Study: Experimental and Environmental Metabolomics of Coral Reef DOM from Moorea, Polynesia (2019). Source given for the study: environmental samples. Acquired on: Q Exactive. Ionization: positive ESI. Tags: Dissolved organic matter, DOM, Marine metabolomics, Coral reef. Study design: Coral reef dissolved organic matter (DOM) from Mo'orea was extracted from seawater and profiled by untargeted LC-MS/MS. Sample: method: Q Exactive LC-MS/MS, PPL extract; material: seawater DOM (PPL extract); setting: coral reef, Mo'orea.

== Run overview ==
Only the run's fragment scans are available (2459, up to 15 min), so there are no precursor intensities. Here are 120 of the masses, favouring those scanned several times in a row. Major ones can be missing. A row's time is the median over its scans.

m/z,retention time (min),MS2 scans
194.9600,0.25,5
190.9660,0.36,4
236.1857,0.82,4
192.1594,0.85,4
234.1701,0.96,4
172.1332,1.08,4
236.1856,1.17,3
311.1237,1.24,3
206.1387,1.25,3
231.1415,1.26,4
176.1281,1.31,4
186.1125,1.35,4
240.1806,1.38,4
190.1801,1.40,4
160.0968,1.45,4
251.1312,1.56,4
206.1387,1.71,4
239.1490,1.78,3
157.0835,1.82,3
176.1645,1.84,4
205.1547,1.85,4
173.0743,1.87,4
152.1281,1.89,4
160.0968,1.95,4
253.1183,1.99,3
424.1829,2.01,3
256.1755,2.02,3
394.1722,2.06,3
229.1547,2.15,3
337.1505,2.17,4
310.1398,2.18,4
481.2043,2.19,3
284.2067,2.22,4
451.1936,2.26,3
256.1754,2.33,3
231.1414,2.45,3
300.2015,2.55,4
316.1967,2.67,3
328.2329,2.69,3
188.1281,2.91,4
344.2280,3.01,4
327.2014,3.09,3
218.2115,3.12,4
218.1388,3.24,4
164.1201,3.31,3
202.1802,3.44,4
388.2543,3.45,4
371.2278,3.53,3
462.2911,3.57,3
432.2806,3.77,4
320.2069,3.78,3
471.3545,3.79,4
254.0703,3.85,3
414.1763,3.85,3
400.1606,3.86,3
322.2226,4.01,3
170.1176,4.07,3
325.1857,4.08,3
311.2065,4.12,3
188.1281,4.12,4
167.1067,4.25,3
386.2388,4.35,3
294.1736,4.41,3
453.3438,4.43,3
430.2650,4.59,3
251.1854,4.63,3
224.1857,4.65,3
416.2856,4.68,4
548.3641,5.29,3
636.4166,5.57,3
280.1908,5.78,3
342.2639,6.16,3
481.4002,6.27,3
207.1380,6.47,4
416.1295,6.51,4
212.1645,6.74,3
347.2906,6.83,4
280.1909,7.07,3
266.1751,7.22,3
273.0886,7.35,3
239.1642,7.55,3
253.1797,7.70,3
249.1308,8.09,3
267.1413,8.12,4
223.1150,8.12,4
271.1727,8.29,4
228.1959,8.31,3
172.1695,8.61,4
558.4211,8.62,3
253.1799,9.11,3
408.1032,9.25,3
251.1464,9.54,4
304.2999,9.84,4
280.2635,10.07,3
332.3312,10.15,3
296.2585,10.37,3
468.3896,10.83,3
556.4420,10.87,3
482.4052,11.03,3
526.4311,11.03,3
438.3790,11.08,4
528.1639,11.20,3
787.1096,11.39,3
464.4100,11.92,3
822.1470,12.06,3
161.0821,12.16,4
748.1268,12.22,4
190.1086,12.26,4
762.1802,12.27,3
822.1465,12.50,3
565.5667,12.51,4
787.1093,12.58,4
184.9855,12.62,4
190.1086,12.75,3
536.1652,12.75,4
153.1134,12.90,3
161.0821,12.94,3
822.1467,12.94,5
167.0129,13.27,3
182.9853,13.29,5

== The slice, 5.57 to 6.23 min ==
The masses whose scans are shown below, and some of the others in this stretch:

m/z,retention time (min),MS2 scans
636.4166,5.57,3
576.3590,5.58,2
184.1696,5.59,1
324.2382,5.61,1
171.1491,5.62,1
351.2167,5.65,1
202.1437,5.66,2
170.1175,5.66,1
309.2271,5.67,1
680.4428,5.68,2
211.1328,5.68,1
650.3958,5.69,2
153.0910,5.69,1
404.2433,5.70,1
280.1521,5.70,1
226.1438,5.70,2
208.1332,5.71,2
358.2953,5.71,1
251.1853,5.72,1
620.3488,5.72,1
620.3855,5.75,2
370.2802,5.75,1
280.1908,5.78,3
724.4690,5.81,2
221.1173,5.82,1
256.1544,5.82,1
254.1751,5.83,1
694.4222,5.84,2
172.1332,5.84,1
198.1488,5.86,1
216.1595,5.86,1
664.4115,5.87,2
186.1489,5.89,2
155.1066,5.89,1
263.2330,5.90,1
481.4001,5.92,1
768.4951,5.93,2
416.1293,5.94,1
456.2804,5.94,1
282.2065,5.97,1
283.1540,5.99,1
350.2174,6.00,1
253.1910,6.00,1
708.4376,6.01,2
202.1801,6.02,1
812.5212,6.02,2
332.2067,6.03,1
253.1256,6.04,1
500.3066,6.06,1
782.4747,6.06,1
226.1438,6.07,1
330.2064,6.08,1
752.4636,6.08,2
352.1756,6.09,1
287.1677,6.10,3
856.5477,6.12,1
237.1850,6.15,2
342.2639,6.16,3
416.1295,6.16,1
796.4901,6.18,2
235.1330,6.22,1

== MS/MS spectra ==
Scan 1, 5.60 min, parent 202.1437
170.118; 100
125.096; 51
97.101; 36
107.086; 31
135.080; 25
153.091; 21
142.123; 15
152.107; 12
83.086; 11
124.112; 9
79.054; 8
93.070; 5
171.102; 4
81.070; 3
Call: C10H20NO3+; most likely C10H19NO3 as [M+H]+. No structure assigned. Class: Fatty Acyls.
Ranked candidates for C10H19NO3 [M+H]+: methyl 9-amino-9-oxononanoate, COC(=O)CCCCCCCC(N)=O 0.42; 10-amino-10-oxodecanoic acid, NC(=O)CCCCCCCCC(=O)O 0.03; 8-amino-3,6-dimethyl-8-oxooctanoic acid, CC(CCC(C)CC(=O)O)CC(N)=O 0.03; not listed 0.52
Annotated peaks: 79.054 = C6H7+; 83.086 = C6H11+; 93.070 = C7H9+; 97.101 = C7H13+; 107.086 = C8H11+; 124.112 = C8H14N+ loss of C2H6O3; 125.096 = C8H13O+ loss of C2H7NO2; 135.080 = C9H11O+; 142.123 = C8H16NO+ loss of C2H4O2; 152.107 = C9H14NO+; 153.091 = C9H13O2+; 170.118 = C9H16NO2+ loss of CH4O; 171.102 = C9H15O3+ loss of CH5N

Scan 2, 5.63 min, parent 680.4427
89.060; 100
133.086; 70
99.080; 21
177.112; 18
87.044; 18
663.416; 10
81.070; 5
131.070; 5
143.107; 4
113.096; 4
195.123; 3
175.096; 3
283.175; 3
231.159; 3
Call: [M+NH4]+ of C30H62O15; a weak lead is OCCOCCOCCOCCOCCOCCOCCCCOCCOCCOCCOCCOCCOCCOCCO or something close to it. Class: Organooxygen compounds.
Annotated peaks: 81.070 = C6H9+; 87.044 = C4H7O2+; 89.060 = C4H9O2+; 99.080 = C6H11O+; 113.096 = C7H13O+; 131.070 = C6H11O3+; 133.086 = C6H13O3+; 143.107 = C8H15O2+; 177.112 = C8H17O4+; 663.416 = C30H63O15+ loss of NH3

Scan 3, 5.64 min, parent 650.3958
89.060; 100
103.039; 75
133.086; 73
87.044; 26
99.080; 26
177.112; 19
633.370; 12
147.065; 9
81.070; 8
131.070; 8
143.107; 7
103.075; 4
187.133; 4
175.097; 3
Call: C28H60NO15+; most likely C28H56O15 as [M+NH4]+. No structure assigned.
Annotated peaks: 81.070 = C6H9+; 87.044 = C4H7O2+; 89.060 = C4H9O2+; 99.080 = C6H11O+; 103.039 = C4H7O3+; 103.075 = C5H11O2+; 131.070 = C6H11O3+; 133.086 = C6H13O3+; 143.107 = C8H15O2+; 147.065 = C6H11O4+; 177.112 = C8H17O4+; 633.370 = C28H57O15+ loss of NH3

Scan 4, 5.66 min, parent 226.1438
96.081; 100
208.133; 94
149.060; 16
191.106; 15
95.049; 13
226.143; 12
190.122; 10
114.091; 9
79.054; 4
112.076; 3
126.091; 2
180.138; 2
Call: Composition C12H20NO3+; not identified further.
Annotated peaks: 95.049 = C6H7O+; 96.081 = C6H10N+; 114.091 = C6H12NO+; 149.060 = C9H9O2+; 190.122 = C12H16NO+ loss of 2 H2O; 191.106 = C12H15O2+ loss of H2O + NH3; 208.133 = C12H18NO2+ loss of H2O; 226.143 = precursor

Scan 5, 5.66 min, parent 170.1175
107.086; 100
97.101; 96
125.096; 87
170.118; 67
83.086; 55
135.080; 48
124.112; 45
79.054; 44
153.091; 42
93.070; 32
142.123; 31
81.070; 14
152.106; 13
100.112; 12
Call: Composition C9H16NO2+; not identified further. Possibly formed in the source.
Annotated peaks: 79.054 = C6H7+ loss of C3H9NO2; 81.070 = C6H9+ loss of C3H7NO2; 83.086 = C6H11+ loss of C3H5NO2; 93.070 = C7H9+ loss of C2H7NO2; 97.101 = C7H13+ loss of C2H3NO2; 100.112 = C6H14N+ loss of C3H2O2; 107.086 = C8H11+ loss of CH5NO2; 124.112 = C8H14N+ loss of CH2O2; 125.096 = C8H13O+ loss of CH3NO; 135.080 = C9H11O+ loss of H2O + NH3; 142.123 = C8H16NO+ loss of CO; 152.106 = C9H14NO+ loss of H2O; 153.091 = C9H13O2+ loss of NH3; 170.118 = precursor

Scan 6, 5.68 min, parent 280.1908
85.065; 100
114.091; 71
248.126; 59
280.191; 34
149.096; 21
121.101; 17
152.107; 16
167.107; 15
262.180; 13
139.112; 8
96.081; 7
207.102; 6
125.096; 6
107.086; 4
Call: Composition C16H26NO3+; not identified further.
Annotated peaks: 85.065 = C5H9O+; 96.081 = C6H10N+; 107.086 = C8H11+; 114.091 = C6H12NO+; 121.101 = C9H13+; 125.096 = C8H13O+; 139.112 = C9H15O+; 149.096 = C10H13O+; 152.107 = C9H14NO+; 167.107 = C10H15O2+; 207.102 = C12H15O3+ loss of C4H11N; 262.180 = C16H24NO2+ loss of H2O; 280.191 = precursor

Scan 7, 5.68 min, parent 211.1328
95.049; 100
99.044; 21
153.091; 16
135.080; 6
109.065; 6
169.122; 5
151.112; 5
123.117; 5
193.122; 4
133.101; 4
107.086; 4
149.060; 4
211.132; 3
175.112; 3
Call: Composition C12H19O3+; not identified further.
Annotated peaks: 95.049 = C6H7O+; 99.044 = C5H7O2+; 109.065 = C7H9O+; 123.117 = C9H15+ loss of C3H4O3; 133.101 = C10H13+ loss of C2H6O3; 135.080 = C9H11O+ loss of C3H8O2; 151.112 = C10H15O+ loss of C2H4O2; 153.091 = C9H13O2+ loss of C3H6O; 169.122 = C10H17O2+ loss of C2H2O; 193.122 = C12H17O2+ loss of H2O; 211.132 = precursor

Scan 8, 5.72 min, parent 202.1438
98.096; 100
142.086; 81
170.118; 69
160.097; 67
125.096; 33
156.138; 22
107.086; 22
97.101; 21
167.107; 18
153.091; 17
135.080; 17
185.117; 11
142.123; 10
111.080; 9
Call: Composition C10H20NO3+; not identified further.
Annotated peaks: 97.101 = C7H13+; 98.096 = C6H12N+; 107.086 = C8H11+; 111.080 = C7H11O+ loss of C3H9NO2; 125.096 = C8H13O+ loss of C2H7NO2; 135.080 = C9H11O+; 142.086 = C7H12NO2+ loss of C3H8O; 142.123 = C8H16NO+ loss of C2H4O2; 153.091 = C9H13O2+; 156.138 = C9H18NO+ loss of CH2O2; 160.097 = C7H14NO3+ loss of C3H6; 167.107 = C10H15O2+ loss of H2O + NH3; 170.118 = C9H16NO2+ loss of CH4O; 185.117 = C10H17O3+ loss of NH3

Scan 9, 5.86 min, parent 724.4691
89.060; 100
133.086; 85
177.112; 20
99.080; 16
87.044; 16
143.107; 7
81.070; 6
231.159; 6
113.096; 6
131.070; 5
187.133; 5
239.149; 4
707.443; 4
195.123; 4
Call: Best ion formula, uncertain: C32H70NO16+.
Ranked candidates for C32H66O16 [M+NH4]+: OCCOCCOCCOCCOCCOCCOCCOCCCCOCCOCCOCCOCCOCCOCCOCCO (in silico) 0.11; CCOCCOCCOCCOCCOCCOCCOCCOCCOCCOCCOCCOCCOCCOCCOCCO 0.04; not listed 0.85
Annotated peaks: 81.070 = C6H9+; 87.044 = C4H7O2+; 89.060 = C4H9O2+; 99.080 = C6H11O+; 113.096 = C7H13O+; 131.070 = C6H11O3+; 133.086 = C6H13O3+; 143.107 = C8H15O2+; 177.112 = C8H17O4+; 187.133 = C10H19O3+; 231.159 = C12H23O4+; 239.149 = C10H23O6+

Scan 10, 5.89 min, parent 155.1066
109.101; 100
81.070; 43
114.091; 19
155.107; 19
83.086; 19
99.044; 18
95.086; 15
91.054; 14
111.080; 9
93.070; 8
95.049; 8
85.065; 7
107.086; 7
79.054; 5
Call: C9H15O2+; most likely C9H14O2 as [M+H]+. No structure assigned.
Ranked candidates for C9H14O2 [M+H]+: 3-ethyl-2-ethylidenepentanedial, CC=C(C=O)C(CC)CC=O 0.04; 5,5-dimethyl-3-methylideneoxepan-2-one, C=C1CC(C)(C)CCOC1=O 0.03; 3-methylidene-4-propan-2-yloxan-2-one, C=C1C(=O)OCCC1C(C)C 0.03; not listed 0.90
Annotated peaks: 79.054 = C6H7+ loss of C3H8O2; 81.070 = C6H9+ loss of C3H6O2; 83.086 = C6H11+ loss of C3H4O2; 85.065 = C5H9O+ loss of C4H6O; 91.054 = C7H7+; 93.070 = C7H9+ loss of C2H6O2; 95.049 = C6H7O+ loss of C3H8O; 95.086 = C7H11+ loss of C2H4O2; 99.044 = C5H7O2+ loss of C4H8; 107.086 = C8H11+ loss of CH4O2; 109.101 = C8H13+ loss of CH2O2; 111.080 = C7H11O+ loss of C2H4O; 155.107 = precursor

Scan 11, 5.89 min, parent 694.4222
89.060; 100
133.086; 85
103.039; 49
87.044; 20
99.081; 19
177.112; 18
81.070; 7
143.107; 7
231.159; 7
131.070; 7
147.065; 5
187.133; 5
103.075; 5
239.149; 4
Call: C30H64NO16+; most likely C30H60O16 as [M+NH4]+. No structure assigned.
Annotated peaks: 81.070 = C6H9+; 87.044 = C4H7O2+; 89.060 = C4H9O2+; 99.081 = C6H11O+; 103.039 = C4H7O3+; 103.075 = C5H11O2+; 131.070 = C6H11O3+; 133.086 = C6H13O3+; 143.107 = C8H15O2+; 147.065 = C6H11O4+; 177.112 = C8H17O4+; 187.133 = C10H19O3+; 231.159 = C12H23O4+; 239.149 = C10H23O6+

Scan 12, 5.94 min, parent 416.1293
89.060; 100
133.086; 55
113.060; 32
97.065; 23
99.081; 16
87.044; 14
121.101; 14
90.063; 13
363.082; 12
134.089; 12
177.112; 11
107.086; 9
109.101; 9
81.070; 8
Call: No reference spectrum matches. Tentative formulas, best first: C12H28NNaO11P+, score 0.12; C16H22N3O10+, score 0.09. Fragments with one fitting formula: 133.086 C6H13O3+, 121.101 C9H13+, 113.060 C6H9O2+, 109.101 C8H13+, 107.086 C8H11+, 99.081 C6H11O+, 97.065 C6H9O+, 89.060 C4H9O2+, 87.044 C4H7O2+, 81.070 C6H9+. Often a marker: 133.086 (polyethylene glycol unit), 89.060 (polyethylene glycol unit); isomers are possible.

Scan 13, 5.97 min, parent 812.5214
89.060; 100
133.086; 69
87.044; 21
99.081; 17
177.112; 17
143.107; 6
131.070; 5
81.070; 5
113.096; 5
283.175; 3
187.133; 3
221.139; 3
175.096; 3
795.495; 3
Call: C36H78NO18+; most likely C36H74O18 as [M+NH4]+. No structure assigned. Class: Organooxygen compounds.
Annotated peaks: 81.070 = C6H9+; 87.044 = C4H7O2+; 89.060 = C4H9O2+; 99.081 = C6H11O+; 113.096 = C7H13O+; 131.070 = C6H11O3+; 133.086 = C6H13O3+; 143.107 = C8H15O2+; 177.112 = C8H17O4+

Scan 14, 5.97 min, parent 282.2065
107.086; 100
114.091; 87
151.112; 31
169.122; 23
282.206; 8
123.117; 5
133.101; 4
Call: Composition C16H28NO3+; not identified further.
Annotated peaks: 107.086 = C8H11+; 114.091 = C6H12NO+; 123.117 = C9H15+; 133.101 = C10H13+; 151.112 = C10H15O+; 169.122 = C10H17O2+; 282.206 = precursor

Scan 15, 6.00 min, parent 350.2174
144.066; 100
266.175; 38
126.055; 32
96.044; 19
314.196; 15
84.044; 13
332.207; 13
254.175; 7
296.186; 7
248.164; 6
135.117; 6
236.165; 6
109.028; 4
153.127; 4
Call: Composition C16H32NO7+; not identified further.
Annotated peaks: 84.044 = C4H6NO+; 96.044 = C5H6NO+; 109.028 = C6H5O2+; 126.055 = C6H8NO2+; 135.117 = C10H15+; 144.066 = C6H10NO3+; 153.127 = C10H17O+; 236.165 = C14H22NO2+; 248.164 = C15H22NO2+; 254.175 = C14H24NO3+; 266.175 = C15H24NO3+; 296.186 = C16H26NO4+ loss of 3 H2O; 314.196 = C16H28NO5+ loss of 2 H2O; 332.207 = C16H30NO6+ loss of H2O

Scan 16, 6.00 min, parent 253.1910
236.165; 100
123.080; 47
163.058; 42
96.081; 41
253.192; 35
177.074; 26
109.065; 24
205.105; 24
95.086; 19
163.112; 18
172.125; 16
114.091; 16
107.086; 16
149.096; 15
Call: Composition C14H25N2O2+; not identified further.
Annotated peaks: 95.086 = C7H11+; 96.081 = C6H10N+; 107.086 = C8H11+; 109.065 = C7H9O+; 114.091 = C6H12NO+; 123.080 = C8H11O+; 149.096 = C10H13O+; 163.112 = C11H15O+ loss of C3H10N2O; 172.125 = C13H16+•; 236.165 = C14H22NO2+ loss of NH3; 253.192 = precursor

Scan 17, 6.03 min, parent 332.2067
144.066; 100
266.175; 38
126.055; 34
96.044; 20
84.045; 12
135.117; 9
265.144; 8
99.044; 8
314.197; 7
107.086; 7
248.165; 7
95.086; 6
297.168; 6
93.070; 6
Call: Composition C16H30NO6+; not identified further.
Annotated peaks: 84.045 = C4H6NO+; 93.070 = C7H9+; 95.086 = C7H11+; 96.044 = C5H6NO+; 99.044 = C5H7O2+; 107.086 = C8H11+; 126.055 = C6H8NO2+; 135.117 = C10H15+; 144.066 = C6H10NO3+; 248.165 = C15H22NO2+; 265.144 = C15H21O4+; 266.175 = C15H24NO3+; 314.197 = C16H28NO5+ loss of H2O

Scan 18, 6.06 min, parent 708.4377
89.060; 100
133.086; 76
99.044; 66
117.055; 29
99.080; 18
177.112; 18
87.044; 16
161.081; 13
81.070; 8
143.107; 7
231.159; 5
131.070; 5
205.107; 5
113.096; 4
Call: C31H66NO16+; most likely C31H62O16 as [M+NH4]+. No structure assigned.
Annotated peaks: 81.070 = C6H9+; 87.044 = C4H7O2+; 89.060 = C4H9O2+; 99.044 = C5H7O2+; 99.080 = C6H11O+; 113.096 = C7H13O+; 117.055 = C5H9O3+; 131.070 = C6H11O3+; 133.086 = C6H13O3+; 143.107 = C8H15O2+; 161.081 = C7H13O4+; 177.112 = C8H17O4+; 205.107 = C9H17O5+; 231.159 = C12H23O4+

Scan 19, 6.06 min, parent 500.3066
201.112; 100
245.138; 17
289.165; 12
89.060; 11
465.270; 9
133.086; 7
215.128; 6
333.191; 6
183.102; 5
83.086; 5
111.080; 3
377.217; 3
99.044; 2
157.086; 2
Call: C22H46NO11+; most likely C22H42O11 as [M+NH4]+. No structure assigned.
Annotated peaks: 83.086 = C6H11+; 89.060 = C4H9O2+; 133.086 = C6H13O3+; 183.102 = C10H15O3+; 201.112 = C10H17O4+; 215.128 = C11H19O4+; 245.138 = C12H21O5+; 465.270 = C22H41O10+ loss of H2O + NH3

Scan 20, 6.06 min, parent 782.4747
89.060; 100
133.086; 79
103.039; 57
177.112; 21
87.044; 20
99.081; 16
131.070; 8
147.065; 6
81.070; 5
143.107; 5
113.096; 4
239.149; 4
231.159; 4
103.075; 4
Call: C34H72NO18+; most likely C34H68O18 as [M+NH4]+. No structure assigned.
Annotated peaks: 81.070 = C6H9+; 87.044 = C4H7O2+; 89.060 = C4H9O2+; 99.081 = C6H11O+; 103.039 = C4H7O3+; 113.096 = C7H13O+; 131.070 = C6H11O3+; 133.086 = C6H13O3+; 143.107 = C8H15O2+; 147.065 = C6H11O4+; 177.112 = C8H17O4+; 231.159 = C12H23O4+; 239.149 = C10H23O6+

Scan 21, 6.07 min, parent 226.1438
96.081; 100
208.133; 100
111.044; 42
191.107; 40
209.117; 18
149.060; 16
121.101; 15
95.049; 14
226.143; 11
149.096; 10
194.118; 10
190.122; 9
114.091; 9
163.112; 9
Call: Composition C12H20NO3+; not identified further.
Annotated peaks: 95.049 = C6H7O+; 96.081 = C6H10N+; 111.044 = C6H7O2+; 114.091 = C6H12NO+; 121.101 = C9H13+; 149.060 = C9H9O2+; 149.096 = C10H13O+ loss of C2H7NO2; 163.112 = C11H15O+ loss of CH5NO2; 190.122 = C12H16NO+ loss of 2 H2O; 191.107 = C12H15O2+ loss of H2O + NH3; 194.118 = C11H16NO2+ loss of CH4O; 208.133 = C12H18NO2+ loss of H2O; 209.117 = C12H17O3+ loss of NH3; 226.143 = precursor

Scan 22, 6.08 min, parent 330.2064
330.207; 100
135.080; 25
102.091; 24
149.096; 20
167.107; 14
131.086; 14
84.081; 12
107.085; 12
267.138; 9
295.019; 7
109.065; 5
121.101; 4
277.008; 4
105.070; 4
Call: C20H28NO3+; most likely C20H27NO3 as [M+H]+. No structure assigned.
Annotated peaks: 84.081 = C5H10N+; 102.091 = C5H12NO+; 105.070 = C8H9+; 107.085 = C8H11+; 109.065 = C7H9O+; 121.101 = C9H13+; 131.086 = C10H11+; 135.080 = C9H11O+; 149.096 = C10H13O+; 167.107 = C10H15O2+; 267.138 = C18H19O2+; 330.207 = precursor

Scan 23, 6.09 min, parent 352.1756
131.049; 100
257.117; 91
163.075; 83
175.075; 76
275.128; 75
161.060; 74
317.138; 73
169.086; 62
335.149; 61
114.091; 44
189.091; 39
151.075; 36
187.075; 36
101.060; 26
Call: Composition C18H26NO6+; not identified further.
Annotated peaks: 101.060 = C5H9O2+; 131.049 = C9H7O+; 151.075 = C9H11O2+; 161.060 = C10H9O2+; 163.075 = C10H11O2+; 169.086 = C9H13O3+; 175.075 = C11H11O2+; 187.075 = C12H11O2+; 189.091 = C12H13O2+; 257.117 = C16H17O3+; 275.128 = C16H19O4+ loss of C2H7NO2; 317.138 = C18H21O5+ loss of H2O + NH3; 335.149 = C18H23O6+ loss of NH3

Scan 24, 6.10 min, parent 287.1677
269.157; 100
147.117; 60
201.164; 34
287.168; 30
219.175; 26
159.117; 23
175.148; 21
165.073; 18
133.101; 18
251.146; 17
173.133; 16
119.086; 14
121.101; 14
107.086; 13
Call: Composition C15H27O3S+; not identified further.
Annotated peaks: 107.086 = C8H11+; 119.086 = C9H11+; 121.101 = C9H13+; 133.101 = C10H13+; 147.117 = C11H15+; 159.117 = C12H15+; 173.133 = C13H17+; 175.148 = C13H19+; 201.164 = C15H21+; 219.175 = C15H23O+; 251.146 = C15H23OS+ loss of 2 H2O; 269.157 = C15H25O2S+ loss of H2O; 287.168 = precursor

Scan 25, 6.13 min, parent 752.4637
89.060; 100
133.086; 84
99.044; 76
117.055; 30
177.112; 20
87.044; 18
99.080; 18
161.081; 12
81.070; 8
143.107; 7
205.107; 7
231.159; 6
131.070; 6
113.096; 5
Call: C33H70NO17+; most likely C33H66O17 as [M+NH4]+. No structure assigned.
Annotated peaks: 81.070 = C6H9+; 87.044 = C4H7O2+; 89.060 = C4H9O2+; 99.044 = C5H7O2+; 99.080 = C6H11O+; 113.096 = C7H13O+; 117.055 = C5H9O3+; 131.070 = C6H11O3+; 133.086 = C6H13O3+; 143.107 = C8H15O2+; 161.081 = C7H13O4+; 177.112 = C8H17O4+; 205.107 = C9H17O5+; 231.159 = C12H23O4+

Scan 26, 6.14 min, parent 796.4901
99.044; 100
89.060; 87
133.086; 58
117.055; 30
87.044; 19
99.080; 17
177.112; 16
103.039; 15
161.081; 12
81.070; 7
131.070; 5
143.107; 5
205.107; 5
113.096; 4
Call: C35H74NO18+; most likely C35H70O18 as [M+NH4]+. No structure assigned.
Annotated peaks: 81.070 = C6H9+; 87.044 = C4H7O2+; 89.060 = C4H9O2+; 99.044 = C5H7O2+; 99.080 = C6H11O+; 103.039 = C4H7O3+; 117.055 = C5H9O3+; 131.070 = C6H11O3+; 133.086 = C6H13O3+; 143.107 = C8H15O2+; 161.081 = C7H13O4+; 177.112 = C8H17O4+; 205.107 = C9H17O5+

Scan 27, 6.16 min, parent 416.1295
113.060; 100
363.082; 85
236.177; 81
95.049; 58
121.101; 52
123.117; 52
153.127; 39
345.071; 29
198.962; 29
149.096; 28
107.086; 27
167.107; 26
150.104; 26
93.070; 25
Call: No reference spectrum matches. Tentative formulas, best first: C12H28NNaO11P+, score 0.10. Fragments with one fitting formula: 167.107 C10H15O2+, 153.127 C10H17O+, 149.096 C10H13O+, 123.117 C9H15+, 121.101 C9H13+, 113.060 C6H9O2+, 107.086 C8H11+, 95.049 C6H7O+, 93.070 C7H9+.

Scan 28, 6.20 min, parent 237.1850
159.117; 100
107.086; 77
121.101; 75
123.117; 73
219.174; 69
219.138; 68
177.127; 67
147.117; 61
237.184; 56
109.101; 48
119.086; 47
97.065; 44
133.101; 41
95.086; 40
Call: Composition C15H25O2+; not identified further.
Annotated peaks: 95.086 = C7H11+; 97.065 = C6H9O+; 107.086 = C8H11+; 109.101 = C8H13+; 119.086 = C9H11+; 121.101 = C9H13+; 123.117 = C9H15+; 133.101 = C10H13+; 147.117 = C11H15+ loss of C4H10O2; 159.117 = C12H15+; 177.127 = C12H17O+ loss of C3H8O; 219.174 = C15H23O+ loss of H2O; 237.184 = precursor

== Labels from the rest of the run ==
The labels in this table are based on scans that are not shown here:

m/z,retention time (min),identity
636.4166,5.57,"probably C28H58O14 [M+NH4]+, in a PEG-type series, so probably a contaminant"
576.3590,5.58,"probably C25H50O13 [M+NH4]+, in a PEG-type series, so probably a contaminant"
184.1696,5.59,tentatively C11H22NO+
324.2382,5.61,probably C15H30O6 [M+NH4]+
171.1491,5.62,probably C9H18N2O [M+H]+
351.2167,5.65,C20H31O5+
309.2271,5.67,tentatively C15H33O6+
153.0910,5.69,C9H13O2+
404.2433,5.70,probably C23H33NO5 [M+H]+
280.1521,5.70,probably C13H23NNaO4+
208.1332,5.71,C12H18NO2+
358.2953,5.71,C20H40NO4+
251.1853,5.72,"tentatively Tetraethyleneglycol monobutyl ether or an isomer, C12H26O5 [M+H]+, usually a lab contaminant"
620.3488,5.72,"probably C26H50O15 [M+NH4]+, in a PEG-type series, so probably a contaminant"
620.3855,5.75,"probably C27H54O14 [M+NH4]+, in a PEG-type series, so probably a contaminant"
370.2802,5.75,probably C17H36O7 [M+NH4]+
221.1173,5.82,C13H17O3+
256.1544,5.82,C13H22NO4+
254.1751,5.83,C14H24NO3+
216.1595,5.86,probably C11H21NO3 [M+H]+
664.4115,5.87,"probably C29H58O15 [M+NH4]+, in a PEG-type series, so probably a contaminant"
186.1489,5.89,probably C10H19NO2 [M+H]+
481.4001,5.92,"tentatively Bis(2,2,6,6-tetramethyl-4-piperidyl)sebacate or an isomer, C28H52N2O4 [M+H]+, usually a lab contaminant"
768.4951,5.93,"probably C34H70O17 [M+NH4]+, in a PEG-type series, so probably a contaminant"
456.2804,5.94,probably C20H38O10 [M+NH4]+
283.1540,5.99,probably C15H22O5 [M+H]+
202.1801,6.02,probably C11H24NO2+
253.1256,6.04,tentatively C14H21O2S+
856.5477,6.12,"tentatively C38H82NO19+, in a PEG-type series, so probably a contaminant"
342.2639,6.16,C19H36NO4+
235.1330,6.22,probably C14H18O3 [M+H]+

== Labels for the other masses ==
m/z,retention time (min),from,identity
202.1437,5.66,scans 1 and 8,probably C10H19NO3 [M+H]+
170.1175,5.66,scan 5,C9H16NO2+
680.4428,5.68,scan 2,"tentatively OCCOCCOCCOCCOCCOCCOCCCCOCCOCCOCCOCCOCCOCCOCCO or an isomer, C30H62O15 [M+NH4]+, usually a lab contaminant"
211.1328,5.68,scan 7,C12H19O3+
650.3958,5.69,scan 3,"probably C28H56O15 [M+NH4]+, in a PEG-type series, so probably a contaminant"
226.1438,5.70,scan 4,C12H20NO3+
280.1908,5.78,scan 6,C16H26NO3+
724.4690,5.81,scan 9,"tentatively C32H70NO16+, in a PEG-type series, so probably a contaminant"
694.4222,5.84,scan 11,"probably C30H60O16 [M+NH4]+, in a PEG-type series, so probably a contaminant"
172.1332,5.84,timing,probably [M+NH4]+ of the molecule that gives 155.1066 (C9H14O2)
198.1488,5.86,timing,probably [M+H-H2O]+ of the molecule that gives 216.1595 (C11H21NO3)
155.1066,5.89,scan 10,probably C9H14O2 [M+H]+
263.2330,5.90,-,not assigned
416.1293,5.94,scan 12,not assigned
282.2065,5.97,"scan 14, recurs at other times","C16H28NO3+ (perhaps background, or a peak's tail)"
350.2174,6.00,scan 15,C16H32NO7+
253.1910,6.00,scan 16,C14H25N2O2+
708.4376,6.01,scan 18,"probably C31H62O16 [M+NH4]+, in a PEG-type series, so probably a contaminant"
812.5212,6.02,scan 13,"probably C36H74O18 [M+NH4]+, in a PEG-type series, so probably a contaminant"
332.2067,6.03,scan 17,C16H30NO6+
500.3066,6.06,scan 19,probably C22H42O11 [M+NH4]+
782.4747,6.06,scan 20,"probably C34H68O18 [M+NH4]+, in a PEG-type series, so probably a contaminant"
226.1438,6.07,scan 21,C12H20NO3+
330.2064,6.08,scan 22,probably C20H27NO3 [M+H]+
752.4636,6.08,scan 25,"probably C33H66O17 [M+NH4]+, in a PEG-type series, so probably a contaminant"
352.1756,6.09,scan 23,C18H26NO6+
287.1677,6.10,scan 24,C15H27O3S+
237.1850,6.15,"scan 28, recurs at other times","C15H25O2+ (perhaps background, or a peak's tail)"
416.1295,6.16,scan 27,not assigned
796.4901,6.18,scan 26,"probably C35H70O18 [M+NH4]+, in a PEG-type series, so probably a contaminant"

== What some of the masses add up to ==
- At 5.86 min, 2 masses probably come from one molecule, C11H21NO3: 216.1595 [M+H]+ and 198.1488 [M+H-H2O]+.
- At 5.89 min, 2 masses probably come from one molecule, C9H14O2: 155.1066 [M+H]+ and 172.1332 [M+NH4]+.